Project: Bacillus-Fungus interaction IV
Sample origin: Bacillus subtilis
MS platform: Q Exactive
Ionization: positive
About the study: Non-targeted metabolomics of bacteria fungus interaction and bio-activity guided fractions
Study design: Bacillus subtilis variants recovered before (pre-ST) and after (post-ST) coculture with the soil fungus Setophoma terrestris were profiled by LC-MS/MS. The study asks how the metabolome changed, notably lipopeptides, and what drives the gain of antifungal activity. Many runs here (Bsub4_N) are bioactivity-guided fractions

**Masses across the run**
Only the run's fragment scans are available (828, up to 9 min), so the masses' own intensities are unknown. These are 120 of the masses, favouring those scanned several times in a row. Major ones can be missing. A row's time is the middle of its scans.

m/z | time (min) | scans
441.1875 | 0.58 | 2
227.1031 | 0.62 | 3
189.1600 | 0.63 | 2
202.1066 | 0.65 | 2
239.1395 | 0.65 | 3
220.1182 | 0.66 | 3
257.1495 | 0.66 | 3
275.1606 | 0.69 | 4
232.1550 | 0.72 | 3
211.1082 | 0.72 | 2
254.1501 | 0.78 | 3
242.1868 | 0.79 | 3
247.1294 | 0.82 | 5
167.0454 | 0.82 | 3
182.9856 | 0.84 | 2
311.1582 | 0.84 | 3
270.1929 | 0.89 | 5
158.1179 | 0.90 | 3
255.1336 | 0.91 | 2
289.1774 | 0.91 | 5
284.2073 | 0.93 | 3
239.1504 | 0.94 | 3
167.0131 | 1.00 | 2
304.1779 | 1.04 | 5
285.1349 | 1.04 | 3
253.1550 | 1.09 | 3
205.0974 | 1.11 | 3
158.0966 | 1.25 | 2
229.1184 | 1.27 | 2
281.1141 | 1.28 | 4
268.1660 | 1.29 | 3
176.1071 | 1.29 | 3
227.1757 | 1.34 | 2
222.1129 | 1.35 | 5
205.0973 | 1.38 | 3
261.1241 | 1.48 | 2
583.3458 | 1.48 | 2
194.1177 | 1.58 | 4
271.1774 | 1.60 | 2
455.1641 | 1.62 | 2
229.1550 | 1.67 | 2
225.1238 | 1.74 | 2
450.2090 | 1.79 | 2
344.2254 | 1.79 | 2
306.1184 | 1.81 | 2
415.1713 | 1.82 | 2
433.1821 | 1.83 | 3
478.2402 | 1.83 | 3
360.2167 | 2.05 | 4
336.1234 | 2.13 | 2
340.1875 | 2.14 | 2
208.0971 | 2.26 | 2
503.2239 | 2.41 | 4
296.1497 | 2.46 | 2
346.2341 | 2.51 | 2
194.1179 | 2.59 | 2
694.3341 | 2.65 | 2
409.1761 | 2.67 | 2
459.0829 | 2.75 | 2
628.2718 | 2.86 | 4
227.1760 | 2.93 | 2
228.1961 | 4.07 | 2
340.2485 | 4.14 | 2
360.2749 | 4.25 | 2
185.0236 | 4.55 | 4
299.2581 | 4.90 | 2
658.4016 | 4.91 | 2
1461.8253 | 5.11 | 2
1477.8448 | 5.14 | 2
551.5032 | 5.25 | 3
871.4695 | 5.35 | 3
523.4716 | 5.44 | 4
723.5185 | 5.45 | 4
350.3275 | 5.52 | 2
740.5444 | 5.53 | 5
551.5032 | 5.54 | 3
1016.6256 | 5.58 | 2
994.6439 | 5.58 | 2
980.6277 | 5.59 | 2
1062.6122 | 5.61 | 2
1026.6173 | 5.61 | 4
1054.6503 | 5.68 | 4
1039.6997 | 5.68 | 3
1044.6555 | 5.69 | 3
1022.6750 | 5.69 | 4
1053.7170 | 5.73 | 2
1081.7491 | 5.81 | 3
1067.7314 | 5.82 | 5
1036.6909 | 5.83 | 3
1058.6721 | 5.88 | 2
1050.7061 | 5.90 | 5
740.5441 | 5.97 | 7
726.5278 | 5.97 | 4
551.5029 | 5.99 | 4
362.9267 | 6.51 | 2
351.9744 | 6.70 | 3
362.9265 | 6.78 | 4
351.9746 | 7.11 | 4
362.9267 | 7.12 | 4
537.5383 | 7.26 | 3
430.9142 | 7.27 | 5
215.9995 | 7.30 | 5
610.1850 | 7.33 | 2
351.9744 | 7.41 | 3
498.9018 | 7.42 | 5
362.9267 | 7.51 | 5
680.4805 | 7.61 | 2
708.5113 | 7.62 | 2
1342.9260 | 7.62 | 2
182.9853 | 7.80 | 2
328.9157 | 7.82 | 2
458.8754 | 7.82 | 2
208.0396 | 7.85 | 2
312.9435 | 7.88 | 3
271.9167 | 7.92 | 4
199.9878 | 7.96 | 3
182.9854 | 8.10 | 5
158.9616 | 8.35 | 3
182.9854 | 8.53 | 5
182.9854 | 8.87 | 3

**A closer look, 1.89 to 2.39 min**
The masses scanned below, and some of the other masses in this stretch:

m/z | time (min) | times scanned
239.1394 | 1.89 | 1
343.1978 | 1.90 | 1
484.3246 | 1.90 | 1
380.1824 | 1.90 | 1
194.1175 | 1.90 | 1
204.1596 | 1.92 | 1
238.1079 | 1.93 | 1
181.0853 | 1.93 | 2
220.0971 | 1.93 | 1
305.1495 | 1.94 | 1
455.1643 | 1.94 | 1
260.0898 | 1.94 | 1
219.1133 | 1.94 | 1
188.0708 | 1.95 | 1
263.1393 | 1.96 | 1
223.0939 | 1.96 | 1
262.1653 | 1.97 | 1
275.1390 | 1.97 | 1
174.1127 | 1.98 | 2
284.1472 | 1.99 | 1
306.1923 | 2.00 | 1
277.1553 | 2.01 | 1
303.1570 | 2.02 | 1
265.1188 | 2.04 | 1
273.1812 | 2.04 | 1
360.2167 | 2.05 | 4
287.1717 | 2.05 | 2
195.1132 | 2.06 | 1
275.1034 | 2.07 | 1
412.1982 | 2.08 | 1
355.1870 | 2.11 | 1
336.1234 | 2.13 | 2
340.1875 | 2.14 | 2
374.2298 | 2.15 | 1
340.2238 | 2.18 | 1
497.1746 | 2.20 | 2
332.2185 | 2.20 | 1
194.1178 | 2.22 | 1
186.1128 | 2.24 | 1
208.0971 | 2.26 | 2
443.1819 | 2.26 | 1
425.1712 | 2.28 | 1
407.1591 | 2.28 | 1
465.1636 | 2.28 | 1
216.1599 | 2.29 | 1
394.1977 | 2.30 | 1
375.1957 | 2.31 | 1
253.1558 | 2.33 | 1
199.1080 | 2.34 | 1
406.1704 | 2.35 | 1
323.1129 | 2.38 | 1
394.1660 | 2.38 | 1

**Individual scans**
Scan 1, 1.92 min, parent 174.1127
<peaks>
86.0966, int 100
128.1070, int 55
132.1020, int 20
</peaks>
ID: Tentatively N-acetyl-l-leucine, CC(=O)NC(CC(C)C)C(=O)O or a related isomer (C8H15NO3, [M+H]+). (p = 0.63).
Peaks:
m/z 86.0966 C5H12N+ loss of C3H4O3
m/z 128.1070 C7H14NO+ loss of CH2O2
m/z 132.1020 C6H14NO2+ loss of C2H2O

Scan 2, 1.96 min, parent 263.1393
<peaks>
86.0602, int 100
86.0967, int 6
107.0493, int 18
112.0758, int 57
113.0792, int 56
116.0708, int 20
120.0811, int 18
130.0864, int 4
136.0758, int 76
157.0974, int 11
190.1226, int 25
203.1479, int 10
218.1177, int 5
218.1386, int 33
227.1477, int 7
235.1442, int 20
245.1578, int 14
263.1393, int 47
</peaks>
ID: Ion formula probably C14H19N2O3+. (p = 0.65).
Peaks:
m/z 86.0602 C4H8NO+ loss of C10H11NO2
m/z 86.0967 C5H12N+ loss of C9H7NO3
m/z 107.0493 C7H7O+ loss of C7H12N2O2
m/z 112.0758 C6H10NO+ loss of C8H9NO2
m/z 116.0708 C5H10NO2+ loss of C9H9NO
m/z 120.0811 C8H10N+ loss of C6H9NO3
m/z 130.0864 C6H12NO2+ loss of C8H7NO
m/z 136.0758 C8H10NO+ loss of C6H9NO2
m/z 157.0974 C7H13N2O2+ loss of C7H6O
m/z 190.1226 C12H16NO+ loss of C2H3NO2
m/z 218.1177 C13H16NO2+ loss of CH3NO
m/z 235.1442 C13H19N2O2+ loss of CO
m/z 263.1393 precursor

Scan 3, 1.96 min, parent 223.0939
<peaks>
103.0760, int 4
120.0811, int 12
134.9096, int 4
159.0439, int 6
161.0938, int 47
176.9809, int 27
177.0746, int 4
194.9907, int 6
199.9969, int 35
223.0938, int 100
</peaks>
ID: By mass alone: 120.0811 C8H10N+, 103.0760 C5H11O2+. Often a marker: 120.0811 (phenylalanine immonium); isomers are possible.

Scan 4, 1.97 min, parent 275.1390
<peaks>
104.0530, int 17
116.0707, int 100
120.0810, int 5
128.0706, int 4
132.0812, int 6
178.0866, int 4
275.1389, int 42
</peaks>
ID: Tentatively O=C(O)C1CCCN1C(=O)C1CNc2ccccc2C1 (C15H18N2O3, [M+H]+). (p = 0.66).
Peaks:
m/z 116.0707 C5H10NO2+ loss of C10H9NO
m/z 120.0810 C8H10N+ loss of C7H9NO3
m/z 128.0706 C6H10NO2+ loss of C9H9NO
m/z 132.0812 C9H10N+ loss of C6H9NO3
m/z 178.0866 C10H12NO2+ loss of C5H7NO
m/z 275.1389 precursor
Ranked candidates for C15H18N2O3 [M+H]+:
0.66 O=C(O)C1CCCN1C(=O)C1CNc2ccccc2C1
0.06 O=C(O)C1CCCN1C(=O)C1Cc2ccccc2CN1
0.28 something else

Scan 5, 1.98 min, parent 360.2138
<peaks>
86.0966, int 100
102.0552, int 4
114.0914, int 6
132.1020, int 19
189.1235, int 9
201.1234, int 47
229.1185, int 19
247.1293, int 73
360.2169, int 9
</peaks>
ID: C16H30N3O6+; most likely C16H29N3O6 as [M+H]+. No structure assigned. (p = 0.95).
Peaks:
m/z 86.0966 C5H12N+
m/z 102.0552 C4H8NO2+
m/z 114.0914 C6H12NO+
m/z 132.1020 C6H14NO2+
m/z 189.1235 C8H17N2O3+ loss of C8H13NO3
m/z 201.1234 C9H17N2O3+ loss of C7H13NO3
m/z 229.1185 C10H17N2O4+ loss of C6H13NO2
m/z 247.1293 C10H19N2O5+ loss of C6H11NO
m/z 360.2169 precursor
Ranked candidates for C16H29N3O6 [M+H]+:
0.13 Ile-Asp-Ile, CCC(C)C(N)C(=O)NC(CC(=O)O)C(=O)NC(C(=O)O)C(C)CC
0.08 Leu-Asp-Ile, CCC(C)C(NC(=O)C(CC(=O)O)NC(=O)C(N)CC(C)C)C(=O)O
0.06 Ile-Asp-Leu, CCC(C)C(N)C(=O)NC(CC(=O)O)C(=O)NC(CC(C)C)C(=O)O
0.06 Leu-Asp-Leu, CC(C)CC(N)C(=O)NC(CC(=O)O)C(=O)NC(CC(C)C)C(=O)O
0.67 something else

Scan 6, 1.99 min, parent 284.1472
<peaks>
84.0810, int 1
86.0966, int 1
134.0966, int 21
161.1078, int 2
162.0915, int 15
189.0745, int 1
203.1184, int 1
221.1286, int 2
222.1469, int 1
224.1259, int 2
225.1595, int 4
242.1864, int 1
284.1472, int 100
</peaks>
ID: C12H23NNaO5+; most likely C12H23NO5 as [M+Na]+. No structure assigned. This ion alone may not settle the call. (p = 0.87).
Peaks:
m/z 84.0810 C5H10N+
m/z 86.0966 C5H12N+ loss of C7H11NaO5
m/z 134.0966 C9H12N+
m/z 162.0915 C10H12NO+
m/z 189.0745 C6H14NaO5+ loss of C6H9N
m/z 222.1469 C11H21NNaO2+ loss of CH2O3
m/z 224.1259 C10H19NNaO3+ loss of C2H4O2
m/z 284.1472 precursor

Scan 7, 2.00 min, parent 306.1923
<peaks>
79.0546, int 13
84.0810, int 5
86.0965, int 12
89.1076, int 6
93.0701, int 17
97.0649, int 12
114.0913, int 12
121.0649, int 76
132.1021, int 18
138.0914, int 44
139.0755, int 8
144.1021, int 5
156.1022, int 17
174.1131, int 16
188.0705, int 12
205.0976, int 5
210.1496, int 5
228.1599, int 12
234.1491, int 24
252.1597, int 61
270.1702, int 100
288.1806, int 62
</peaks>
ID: C14H28NO6+; most likely C14H27NO6 as [M+H]+. No structure assigned. (p = 0.81).
Peaks:
m/z 79.0546 C6H7+
m/z 84.0810 C5H10N+
m/z 86.0965 C5H12N+
m/z 93.0701 C7H9+
m/z 97.0649 C6H9O+
m/z 114.0913 C6H12NO+ loss of C8H16O5
m/z 121.0649 C8H9O+
m/z 132.1021 C6H14NO2+ loss of C8H14O4
m/z 138.0914 C8H12NO+
m/z 139.0755 C8H11O2+
m/z 144.1021 C7H14NO2+ loss of C7H14O4
m/z 156.1022 C8H14NO2+ loss of C6H14O4
m/z 174.1131 C8H16NO3+ loss of C6H12O3
m/z 210.1496 C12H20NO2+
m/z 228.1599 C12H22NO3+ loss of C2H6O3
m/z 234.1491 C14H20NO2+
m/z 252.1597 C14H22NO3+ loss of 3 H2O
m/z 270.1702 C14H24NO4+ loss of 2 H2O
m/z 288.1806 C14H26NO5+ loss of H2O

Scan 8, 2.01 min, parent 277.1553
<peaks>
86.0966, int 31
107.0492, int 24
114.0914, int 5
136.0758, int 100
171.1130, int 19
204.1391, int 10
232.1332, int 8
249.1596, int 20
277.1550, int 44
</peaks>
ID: Putatively Cyclo(Tyr-Leu) (C15H20N2O3, [M+H]+): CC(C)CC1NC(=O)C(Cc2ccc(O)cc2)NC1=O A positional isomer or stereoisomer could give the same spectrum.
Peaks:
m/z 86.0966 C5H12N+ loss of C10H9NO3
m/z 107.0492 C7H7O+ loss of C8H14N2O2
m/z 114.0914 C6H12NO+ loss of C9H9NO2
m/z 136.0758 C8H10NO+ loss of C7H11NO2
m/z 171.1130 C8H15N2O2+ loss of C7H6O
m/z 204.1391 C13H18NO+ loss of C2H3NO2
m/z 232.1332 C14H18NO2+ loss of CH3NO
m/z 249.1596 C14H21N2O2+ loss of CO
m/z 277.1550 precursor

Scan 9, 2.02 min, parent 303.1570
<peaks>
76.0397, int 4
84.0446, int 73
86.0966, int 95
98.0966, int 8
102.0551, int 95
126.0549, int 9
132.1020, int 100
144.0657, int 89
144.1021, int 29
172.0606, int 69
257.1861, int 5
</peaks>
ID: C13H23N2O6+; most likely C13H22N2O6 as [M+H]+. No structure assigned. (p = 0.73).
Peaks:
m/z 76.0397 C2H6NO2+
m/z 84.0446 C4H6NO+
m/z 86.0966 C5H12N+
m/z 98.0966 C6H12N+
m/z 102.0551 C4H8NO2+
m/z 126.0549 C6H8NO2+ loss of C7H15NO4
m/z 132.1020 C6H14NO2+ loss of C7H9NO4
m/z 144.0657 C6H10NO3+ loss of C7H13NO3
m/z 144.1021 C7H14NO2+ loss of C6H9NO4
m/z 172.0606 C7H10NO4+ loss of C6H13NO2

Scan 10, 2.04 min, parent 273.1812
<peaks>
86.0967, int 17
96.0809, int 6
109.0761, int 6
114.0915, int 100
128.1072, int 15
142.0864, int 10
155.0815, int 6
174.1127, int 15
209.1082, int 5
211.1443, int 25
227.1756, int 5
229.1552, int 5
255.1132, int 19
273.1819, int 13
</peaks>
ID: C13H25N2O4+; most likely C13H24N2O4 as [M+H]+. No structure assigned. (p = 0.97).
Peaks:
m/z 86.0967 C5H12N+ loss of C8H13NO4
m/z 96.0809 C6H10N+ loss of C7H15NO4
m/z 109.0761 C6H9N2+ loss of C7H16O4
m/z 114.0915 C6H12NO+ loss of C7H13NO3
m/z 128.1072 C7H14NO+ loss of C6H11NO3
m/z 142.0864 C7H12NO2+ loss of C6H13NO2
m/z 155.0815 C7H11N2O2+ loss of C6H14O2
m/z 174.1127 C8H16NO3+ loss of C5H9NO
m/z 211.1443 C11H19N2O2+ loss of C2H6O2
m/z 227.1756 C12H23N2O2+ loss of CH2O2
m/z 229.1552 C11H21N2O3+ loss of C2H4O
m/z 273.1819 precursor

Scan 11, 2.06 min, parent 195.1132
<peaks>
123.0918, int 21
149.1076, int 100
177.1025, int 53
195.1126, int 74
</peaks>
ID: The ion is C10H15N2O2+. (p = 0.99).
Peaks:
m/z 123.0918 C7H11N2+ loss of C3H4O2
m/z 149.1076 C9H13N2+ loss of CH2O2
m/z 177.1025 C10H13N2O+ loss of H2O
m/z 195.1126 precursor
Ranked candidates for C10H14N2O2 [M+H]+:
0.11 3-ethyl-4-(1H-imidazol-5-ylmethyl)oxolan-2-one, CCC1C(=O)OCC1Cc1cnc[nH]1
0.07 Laccarin, CC(O)=C1C(O)=NC2C1=NCCC2C
0.04 3-(4,5,6,7-tetrahydro-1H-benzimidazol-2-yl)propanoic acid, O=C(O)CCc1nc2c([nH]1)CCCC2
0.78 something else

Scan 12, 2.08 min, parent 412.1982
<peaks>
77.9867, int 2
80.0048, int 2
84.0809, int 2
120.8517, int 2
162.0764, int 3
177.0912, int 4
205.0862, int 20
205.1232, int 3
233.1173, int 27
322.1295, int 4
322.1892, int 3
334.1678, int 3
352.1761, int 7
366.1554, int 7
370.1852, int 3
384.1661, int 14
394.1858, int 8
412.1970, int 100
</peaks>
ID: Candidate ion formulas, none certain: C20H30NO8+, score 0.57. The first would be C20H29NO8 as [M+H]+. Under C20H30NO8+: fragments: 394.1858 C20H28NO7+, 384.1661 C18H26NO8+, 370.1852 C18H28NO7+, 366.1554 C18H24NO7+, 352.1761 C18H26NO6+, 322.1295 C16H20NO6+, 233.1173 C14H17O3+, 205.1232 C13H17O2+, 205.0862 C12H13O3+, 177.0912 C11H13O2+, 162.0764 C6H12NO4+, 84.0809 C5H10N+. Precursor loses C2H4 to 384.1661, C2H6O to 366.1554, C2H4O2 to 352.1761.

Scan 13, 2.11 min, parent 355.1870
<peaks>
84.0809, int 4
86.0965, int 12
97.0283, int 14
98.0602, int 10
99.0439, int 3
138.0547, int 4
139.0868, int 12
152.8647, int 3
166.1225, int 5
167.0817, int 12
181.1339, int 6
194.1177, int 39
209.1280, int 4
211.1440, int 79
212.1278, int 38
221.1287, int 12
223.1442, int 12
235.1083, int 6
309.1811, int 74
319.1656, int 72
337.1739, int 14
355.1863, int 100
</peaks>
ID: C17H27N2O6+; most likely C17H26N2O6 as [M+H]+. No structure assigned. (p = 0.84).
Peaks:
m/z 84.0809 C5H10N+
m/z 86.0965 C5H12N+
m/z 97.0283 C5H5O2+
m/z 98.0602 C5H8NO+
m/z 99.0439 C5H7O2+
m/z 138.0547 C7H8NO2+
m/z 139.0868 C7H11N2O+
m/z 166.1225 C10H16NO+ loss of C7H11NO5
m/z 167.0817 C8H11N2O2+ loss of C9H16O4
m/z 181.1339 C10H17N2O+ loss of C7H10O5
m/z 194.1177 C11H16NO2+ loss of C6H11NO4
m/z 209.1280 C11H17N2O2+ loss of C6H10O4
m/z 211.1440 C11H19N2O2+ loss of C6H8O4
m/z 212.1278 C11H18NO3+ loss of C6H9NO3
m/z 221.1287 C12H17N2O2+ loss of C5H10O4
m/z 223.1442 C12H19N2O2+ loss of C5H8O4
m/z 235.1083 C12H15N2O3+ loss of C5H12O3
m/z 309.1811 C16H25N2O4+ loss of CH2O2
m/z 319.1656 C17H23N2O4+ loss of 2 H2O
m/z 355.1863 precursor
Ranked candidates for C17H26N2O6 [M+H]+:
0.27 CC(C)CC1C(=O)N2CCCC2C2(O)OC(C(=O)O)(C(C)C)C(=O)N12
0.73 something else

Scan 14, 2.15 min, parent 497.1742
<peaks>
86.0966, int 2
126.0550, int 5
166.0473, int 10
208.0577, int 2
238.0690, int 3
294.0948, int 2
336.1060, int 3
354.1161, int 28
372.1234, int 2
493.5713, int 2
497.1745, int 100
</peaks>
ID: C20H30N2NaO11+; most likely C20H30N2O11 as [M+Na]+. No structure assigned. (p = 0.82).
Peaks:
m/z 86.0966 C5H12N+
m/z 126.0550 C6H8NO2+
m/z 166.0473 C6H9NNaO3+
m/z 208.0577 C8H11NNaO4+
m/z 238.0690 C9H13NNaO5+
m/z 294.0948 C12H17NNaO6+
m/z 336.1060 C14H19NNaO7+ loss of C6H11NO4
m/z 354.1161 C14H21NNaO8+ loss of C6H9NO3
m/z 497.1745 precursor

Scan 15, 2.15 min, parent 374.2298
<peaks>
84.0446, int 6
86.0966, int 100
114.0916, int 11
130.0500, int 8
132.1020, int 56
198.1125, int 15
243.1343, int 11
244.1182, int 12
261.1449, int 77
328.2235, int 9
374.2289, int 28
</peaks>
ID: C17H32N3O6+; most likely C17H31N3O6 as [M+H]+. No structure assigned. (p = 0.99).
Peaks:
m/z 84.0446 C4H6NO+
m/z 86.0966 C5H12N+
m/z 114.0916 C6H12NO+
m/z 130.0500 C5H8NO3+
m/z 132.1020 C6H14NO2+
m/z 198.1125 C10H16NO3+ loss of C7H16N2O3
m/z 243.1343 C11H19N2O4+ loss of C6H13NO2
m/z 244.1182 C11H18NO5+ loss of C6H14N2O
m/z 261.1449 C11H21N2O5+ loss of C6H11NO
m/z 328.2235 C16H30N3O4+ loss of CH2O2
m/z 374.2289 precursor
Ranked candidates for C17H31N3O6 [M+H]+:
0.09 CC(C)CC(N)C(=O)NC(CCC(=O)NC(CC(C)C)C(=O)O)C(=O)O (in silico)
0.03 CCC(C)C(N)C(=O)NC(CCC(=O)NC(CC(C)C)C(=O)O)C(=O)O (in silico)
0.88 something else

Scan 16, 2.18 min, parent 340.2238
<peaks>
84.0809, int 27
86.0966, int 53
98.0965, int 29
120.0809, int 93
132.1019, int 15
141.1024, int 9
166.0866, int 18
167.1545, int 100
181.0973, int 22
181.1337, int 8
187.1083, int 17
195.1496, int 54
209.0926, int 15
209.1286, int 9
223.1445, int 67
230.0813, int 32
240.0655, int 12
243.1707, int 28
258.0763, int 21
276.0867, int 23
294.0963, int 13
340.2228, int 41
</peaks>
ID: C17H30N3O4+; most likely C17H29N3O4 as [M+H]+. No structure assigned. (p = 0.82).
Peaks:
m/z 84.0809 C5H10N+
m/z 86.0966 C5H12N+
m/z 98.0965 C6H12N+
m/z 120.0809 C8H10N+
m/z 132.1019 C6H14NO2+
m/z 141.1024 C7H13N2O+ loss of C10H17NO3
m/z 166.0866 C9H12NO2+ loss of C8H18N2O2
m/z 167.1545 C10H19N2+ loss of C7H11NO4
m/z 181.0973 C9H13N2O2+ loss of C8H17NO2
m/z 181.1337 C10H17N2O+ loss of C7H13NO3
m/z 187.1083 C8H15N2O3+ loss of C9H15NO
m/z 195.1496 C11H19N2O+ loss of C6H11NO3
m/z 209.0926 C10H13N2O3+ loss of C7H17NO
m/z 209.1286 C11H17N2O2+ loss of C6H13NO2
m/z 223.1445 C12H19N2O2+ loss of C5H11NO2
m/z 243.1707 C12H23N2O3+ loss of C5H7NO
m/z 340.2228 precursor

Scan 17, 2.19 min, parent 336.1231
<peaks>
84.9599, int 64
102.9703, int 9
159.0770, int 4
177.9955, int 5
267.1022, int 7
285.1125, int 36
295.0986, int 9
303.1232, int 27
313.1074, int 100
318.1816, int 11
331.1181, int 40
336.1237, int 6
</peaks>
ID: Likely calcium adduct ion: CaC14H22N3O4+. (p = 0.66)

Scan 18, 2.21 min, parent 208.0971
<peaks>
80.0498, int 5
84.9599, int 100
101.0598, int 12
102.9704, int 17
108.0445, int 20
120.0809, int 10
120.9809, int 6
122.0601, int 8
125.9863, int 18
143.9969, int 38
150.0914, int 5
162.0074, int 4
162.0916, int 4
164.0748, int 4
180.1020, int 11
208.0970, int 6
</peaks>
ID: Likely calcium adduct ion: CaC5H18N3O3+. (p = 0.67)

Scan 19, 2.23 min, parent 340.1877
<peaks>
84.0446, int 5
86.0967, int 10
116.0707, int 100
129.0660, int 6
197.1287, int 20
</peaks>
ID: Tentatively CCC(C)C(NC(=O)C1CCC(=O)N1)C(=O)N1CCCC1C(=O)O or a related isomer (C16H25N3O5, [M+H]+). (p = 0.59).
Peaks:
m/z 84.0446 C4H6NO+
m/z 86.0967 C5H12N+
m/z 116.0707 C5H10NO2+
m/z 129.0660 C5H9N2O2+
m/z 197.1287 C10H17N2O2+ loss of C6H9NO3

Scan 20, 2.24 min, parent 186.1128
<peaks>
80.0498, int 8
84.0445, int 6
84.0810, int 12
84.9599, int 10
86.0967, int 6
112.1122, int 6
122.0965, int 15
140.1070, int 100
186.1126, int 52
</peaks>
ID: C9H16NO3+; most likely C9H15NO3 as [M+H]+. No structure assigned. (p = 0.85).
Peaks:
m/z 80.0498 C5H6N+ loss of C4H10O3
m/z 84.0445 C4H6NO+ loss of C5H10O2
m/z 84.0810 C5H10N+ loss of C4H6O3
m/z 86.0967 C5H12N+ loss of C4H4O3
m/z 112.1122 C7H14N+ loss of C2H2O3
m/z 122.0965 C8H12N+ loss of CH2O2 + H2O
m/z 140.1070 C8H14NO+ loss of CH2O2
m/z 186.1126 precursor

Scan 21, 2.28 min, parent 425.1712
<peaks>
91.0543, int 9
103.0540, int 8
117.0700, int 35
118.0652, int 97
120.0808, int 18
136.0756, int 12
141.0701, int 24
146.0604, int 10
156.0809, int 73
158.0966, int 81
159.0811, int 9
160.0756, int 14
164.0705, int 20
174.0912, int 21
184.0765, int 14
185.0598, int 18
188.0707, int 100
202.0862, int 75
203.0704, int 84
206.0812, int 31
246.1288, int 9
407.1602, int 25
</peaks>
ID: C23H25N2O6+; most likely C23H24N2O6 as [M+H]+. No structure assigned. (p = 0.75).
Peaks:
m/z 91.0543 C7H7+
m/z 103.0540 C8H7+
m/z 117.0700 C9H9+
m/z 118.0652 C8H8N+
m/z 120.0808 C8H10N+
m/z 136.0756 C8H10NO+
m/z 141.0701 C11H9+
m/z 146.0604 C9H8NO+
m/z 156.0809 C11H10N+
m/z 158.0966 C11H12N+
m/z 159.0811 C11H11O+
m/z 160.0756 C10H10NO+
m/z 164.0705 C9H10NO2+
m/z 174.0912 C11H12NO+
m/z 184.0765 C12H10NO+
m/z 185.0598 C12H9O2+
m/z 188.0707 C11H10NO2+
m/z 202.0862 C12H12NO2+
m/z 203.0704 C12H11O3+
m/z 206.0812 C11H12NO3+
m/z 246.1288 C18H16N+ loss of C5H9NO6
m/z 407.1602 C23H23N2O5+ loss of H2O

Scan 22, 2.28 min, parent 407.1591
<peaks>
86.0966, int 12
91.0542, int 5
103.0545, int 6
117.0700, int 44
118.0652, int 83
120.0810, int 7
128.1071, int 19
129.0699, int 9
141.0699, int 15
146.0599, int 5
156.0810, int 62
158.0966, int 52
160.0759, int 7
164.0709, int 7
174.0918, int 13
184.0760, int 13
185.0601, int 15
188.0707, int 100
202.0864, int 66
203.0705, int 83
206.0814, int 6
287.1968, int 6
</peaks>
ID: Appears at about the same time as scan 21, and together they fit one molecule, C23H24N2O6, as [M+H]+ there and [M+H-H2O]+ here. So this ion is probably C23H23N2O5+.
Peaks:
m/z 86.0966 C5H12N+
m/z 91.0542 C7H7+
m/z 103.0545 C8H7+
m/z 117.0700 C9H9+
m/z 118.0652 C8H8N+
m/z 120.0810 C8H10N+
m/z 128.1071 C7H14NO+
m/z 129.0699 C10H9+
m/z 141.0699 C11H9+
m/z 146.0599 C9H8NO+
m/z 156.0810 C11H10N+
m/z 158.0966 C11H12N+
m/z 160.0759 C10H10NO+
m/z 164.0709 C9H10NO2+
m/z 174.0918 C11H12NO+
m/z 184.0760 C12H10NO+
m/z 185.0601 C12H9O2+
m/z 188.0707 C11H10NO2+
m/z 202.0864 C12H12NO2+
m/z 203.0705 C12H11O3+
m/z 206.0814 C11H12NO3+

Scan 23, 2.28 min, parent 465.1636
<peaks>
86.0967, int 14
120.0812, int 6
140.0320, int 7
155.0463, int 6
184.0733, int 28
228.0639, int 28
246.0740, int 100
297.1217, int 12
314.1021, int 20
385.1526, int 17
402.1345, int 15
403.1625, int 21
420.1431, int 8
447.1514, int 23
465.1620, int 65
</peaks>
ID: C23H26N2NaO7+; most likely C23H26N2O7 as [M+Na]+. No structure assigned. (p = 0.96).
Peaks:
m/z 86.0967 C5H12N+
m/z 120.0812 C8H10N+
m/z 140.0320 C4H7NNaO3+
m/z 155.0463 C9H8NaO+
m/z 228.0639 C11H11NNaO3+
m/z 246.0740 C11H13NNaO4+
m/z 297.1217 C15H18N2NaO3+ loss of C8H8O4
m/z 314.1021 C17H16NO5+ loss of C6H10NNaO2
m/z 385.1526 C22H22N2NaO3+ loss of CH4O4
m/z 403.1625 C22H24N2NaO4+ loss of CH2O3
m/z 420.1431 C22H23NNaO6+ loss of CH3NO
m/z 447.1514 C23H24N2NaO6+ loss of H2O
m/z 465.1620 precursor

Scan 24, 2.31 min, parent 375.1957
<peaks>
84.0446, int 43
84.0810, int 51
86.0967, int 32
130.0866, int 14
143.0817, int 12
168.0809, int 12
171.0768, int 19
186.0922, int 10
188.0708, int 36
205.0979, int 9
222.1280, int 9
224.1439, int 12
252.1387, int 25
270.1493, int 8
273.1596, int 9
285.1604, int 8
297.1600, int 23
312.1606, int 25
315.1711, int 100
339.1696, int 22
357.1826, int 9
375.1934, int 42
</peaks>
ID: By mass alone: 171.0768 C7H11N2O3+, 143.0817 C6H11N2O2+, 130.0866 C6H12NO2+, 86.0967 C5H12N+, 84.0810 C5H10N+, 84.0446 C4H6NO+. Often a marker: 86.0967 (leucine or isoleucine immonium), 84.0810 (lysine or pipecolate immonium), 84.0446 (glutamate or glutamine fragment); isomers are possible.

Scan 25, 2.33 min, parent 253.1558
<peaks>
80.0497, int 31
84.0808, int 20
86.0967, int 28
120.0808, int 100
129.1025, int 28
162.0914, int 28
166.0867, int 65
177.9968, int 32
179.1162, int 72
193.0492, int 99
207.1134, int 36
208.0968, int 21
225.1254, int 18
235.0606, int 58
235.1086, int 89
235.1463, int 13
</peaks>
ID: Precursor loses C2H4 to 225.1254, C2H7N to 208.0968, C2H6O to 207.1134, C3H9NO2 to 162.0914. By mass alone: 129.1025 C6H13N2O+, 120.0808 C8H10N+, 86.0967 C5H12N+, 84.0808 C5H10N+, 80.0497 C5H6N+. Often a marker: 120.0808 (phenylalanine immonium), 86.0967 (leucine or isoleucine immonium), 84.0808 (lysine or pipecolate immonium); isomers are possible.

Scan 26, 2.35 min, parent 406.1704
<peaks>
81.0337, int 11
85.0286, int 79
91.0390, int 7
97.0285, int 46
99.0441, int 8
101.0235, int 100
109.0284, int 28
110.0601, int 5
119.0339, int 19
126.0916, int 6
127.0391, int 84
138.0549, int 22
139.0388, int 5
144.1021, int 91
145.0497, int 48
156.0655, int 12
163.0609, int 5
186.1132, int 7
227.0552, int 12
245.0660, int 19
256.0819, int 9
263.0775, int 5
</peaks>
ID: The ion is C17H28NO10+. (p = 0.99).
Peaks:
m/z 81.0337 C5H5O+
m/z 85.0286 C4H5O2+
m/z 91.0390 C3H7O3+
m/z 97.0285 C5H5O2+
m/z 99.0441 C5H7O2+
m/z 101.0235 C4H5O3+
m/z 109.0284 C6H5O2+
m/z 110.0601 C6H8NO+
m/z 119.0339 C4H7O4+
m/z 126.0916 C7H12NO+
m/z 127.0391 C6H7O3+
m/z 138.0549 C7H8NO2+
m/z 139.0388 C7H7O3+
m/z 144.1021 C7H14NO2+
m/z 145.0497 C6H9O4+
m/z 156.0655 C7H10NO3+
m/z 163.0609 C6H11O5+
m/z 186.1132 C9H16NO3+
m/z 227.0552 C10H11O6+ loss of C7H17NO4
m/z 245.0660 C10H13O7+ loss of C7H15NO3
m/z 256.0819 C11H14NO6+ loss of C6H14O4
m/z 263.0775 C10H15O8+ loss of C7H13NO2

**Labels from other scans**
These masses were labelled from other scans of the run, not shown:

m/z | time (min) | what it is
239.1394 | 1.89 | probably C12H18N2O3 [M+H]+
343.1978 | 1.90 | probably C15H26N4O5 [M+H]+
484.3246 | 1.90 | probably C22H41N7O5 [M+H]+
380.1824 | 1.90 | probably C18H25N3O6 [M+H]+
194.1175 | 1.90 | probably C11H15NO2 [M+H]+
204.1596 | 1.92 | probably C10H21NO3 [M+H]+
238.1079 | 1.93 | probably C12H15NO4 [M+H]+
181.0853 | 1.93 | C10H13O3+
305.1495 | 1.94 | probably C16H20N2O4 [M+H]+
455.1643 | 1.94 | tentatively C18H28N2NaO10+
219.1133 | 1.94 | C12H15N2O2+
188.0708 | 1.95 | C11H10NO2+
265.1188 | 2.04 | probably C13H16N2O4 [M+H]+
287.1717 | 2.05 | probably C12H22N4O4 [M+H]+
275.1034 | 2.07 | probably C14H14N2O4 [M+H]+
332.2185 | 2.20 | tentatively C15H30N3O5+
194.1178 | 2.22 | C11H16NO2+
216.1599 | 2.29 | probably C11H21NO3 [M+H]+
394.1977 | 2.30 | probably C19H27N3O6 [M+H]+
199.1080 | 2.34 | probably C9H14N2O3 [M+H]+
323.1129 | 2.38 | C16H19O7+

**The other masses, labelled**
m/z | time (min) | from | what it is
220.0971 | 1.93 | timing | probably [M+H-H2O]+ of the molecule that gives 238.1079 (C12H15NO4)
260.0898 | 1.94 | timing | probably [M+Na]+ of the molecule that gives 238.1079 (C12H15NO4)
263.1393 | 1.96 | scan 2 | tentatively C14H19N2O3+
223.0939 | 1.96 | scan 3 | unknown
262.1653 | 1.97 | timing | probably [M+H]+ of the molecule that gives 284.1472 (C12H23NO5)
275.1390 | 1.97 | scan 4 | tentatively O=C(O)C1CCCN1C(=O)C1CNc2ccccc2C1, C15H18N2O3 [M+H]+
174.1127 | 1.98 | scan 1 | tentatively N-acetyl-l-leucine or an isomer, C8H15NO3 [M+H]+
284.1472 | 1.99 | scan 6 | probably C12H23NO5 [M+Na]+
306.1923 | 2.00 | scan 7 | probably C14H27NO6 [M+H]+
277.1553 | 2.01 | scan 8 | putatively Cyclo(Tyr-Leu) or an isomer, C15H20N2O3 [M+H]+
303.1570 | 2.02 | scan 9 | probably C13H22N2O6 [M+H]+
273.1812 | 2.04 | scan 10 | probably C13H24N2O4 [M+H]+
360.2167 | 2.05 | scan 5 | probably C16H29N3O6 [M+H]+
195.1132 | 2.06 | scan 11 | C10H15N2O2+
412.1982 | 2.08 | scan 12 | unknown
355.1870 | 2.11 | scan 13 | probably C17H26N2O6 [M+H]+
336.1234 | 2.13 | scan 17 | probably a calcium adduct ion
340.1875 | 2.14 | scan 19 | tentatively CCC(C)C(NC(=O)C1CCC(=O)N1)C(=O)N1CCCC1C(=O)O or an isomer, C16H25N3O5 [M+H]+
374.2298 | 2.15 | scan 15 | probably C17H31N3O6 [M+H]+
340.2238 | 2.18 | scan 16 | probably C17H29N3O4 [M+H]+
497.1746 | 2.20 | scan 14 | probably C20H30N2O11 [M+Na]+
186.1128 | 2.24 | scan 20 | probably C9H15NO3 [M+H]+
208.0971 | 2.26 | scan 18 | probably a calcium adduct ion
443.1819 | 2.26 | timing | probably [M+H]+ of the molecule that gives 465.1636 (C23H26N2O7)
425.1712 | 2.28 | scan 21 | probably C23H24N2O6 [M+H]+
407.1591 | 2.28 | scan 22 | tentatively C23H23N2O5+
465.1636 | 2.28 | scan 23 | probably C23H26N2O7 [M+Na]+
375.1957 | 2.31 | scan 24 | unknown
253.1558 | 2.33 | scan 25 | unknown
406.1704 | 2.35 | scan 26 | C17H28NO10+
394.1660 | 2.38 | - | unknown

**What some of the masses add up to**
- At 1.93 min, 3 masses probably come from one molecule, C12H15NO4: 238.1079 [M+H]+, 260.0898 [M+Na]+ and 220.0971 [M+H-H2O]+.
- At 1.99 min, 2 masses probably come from one molecule, C12H23NO5: 284.1472 [M+Na]+ and 262.1653 [M+H]+.
- At 2.28 min, 2 masses probably come from one molecule, C23H26N2O7: 465.1636 [M+Na]+ and 443.1819 [M+H]+.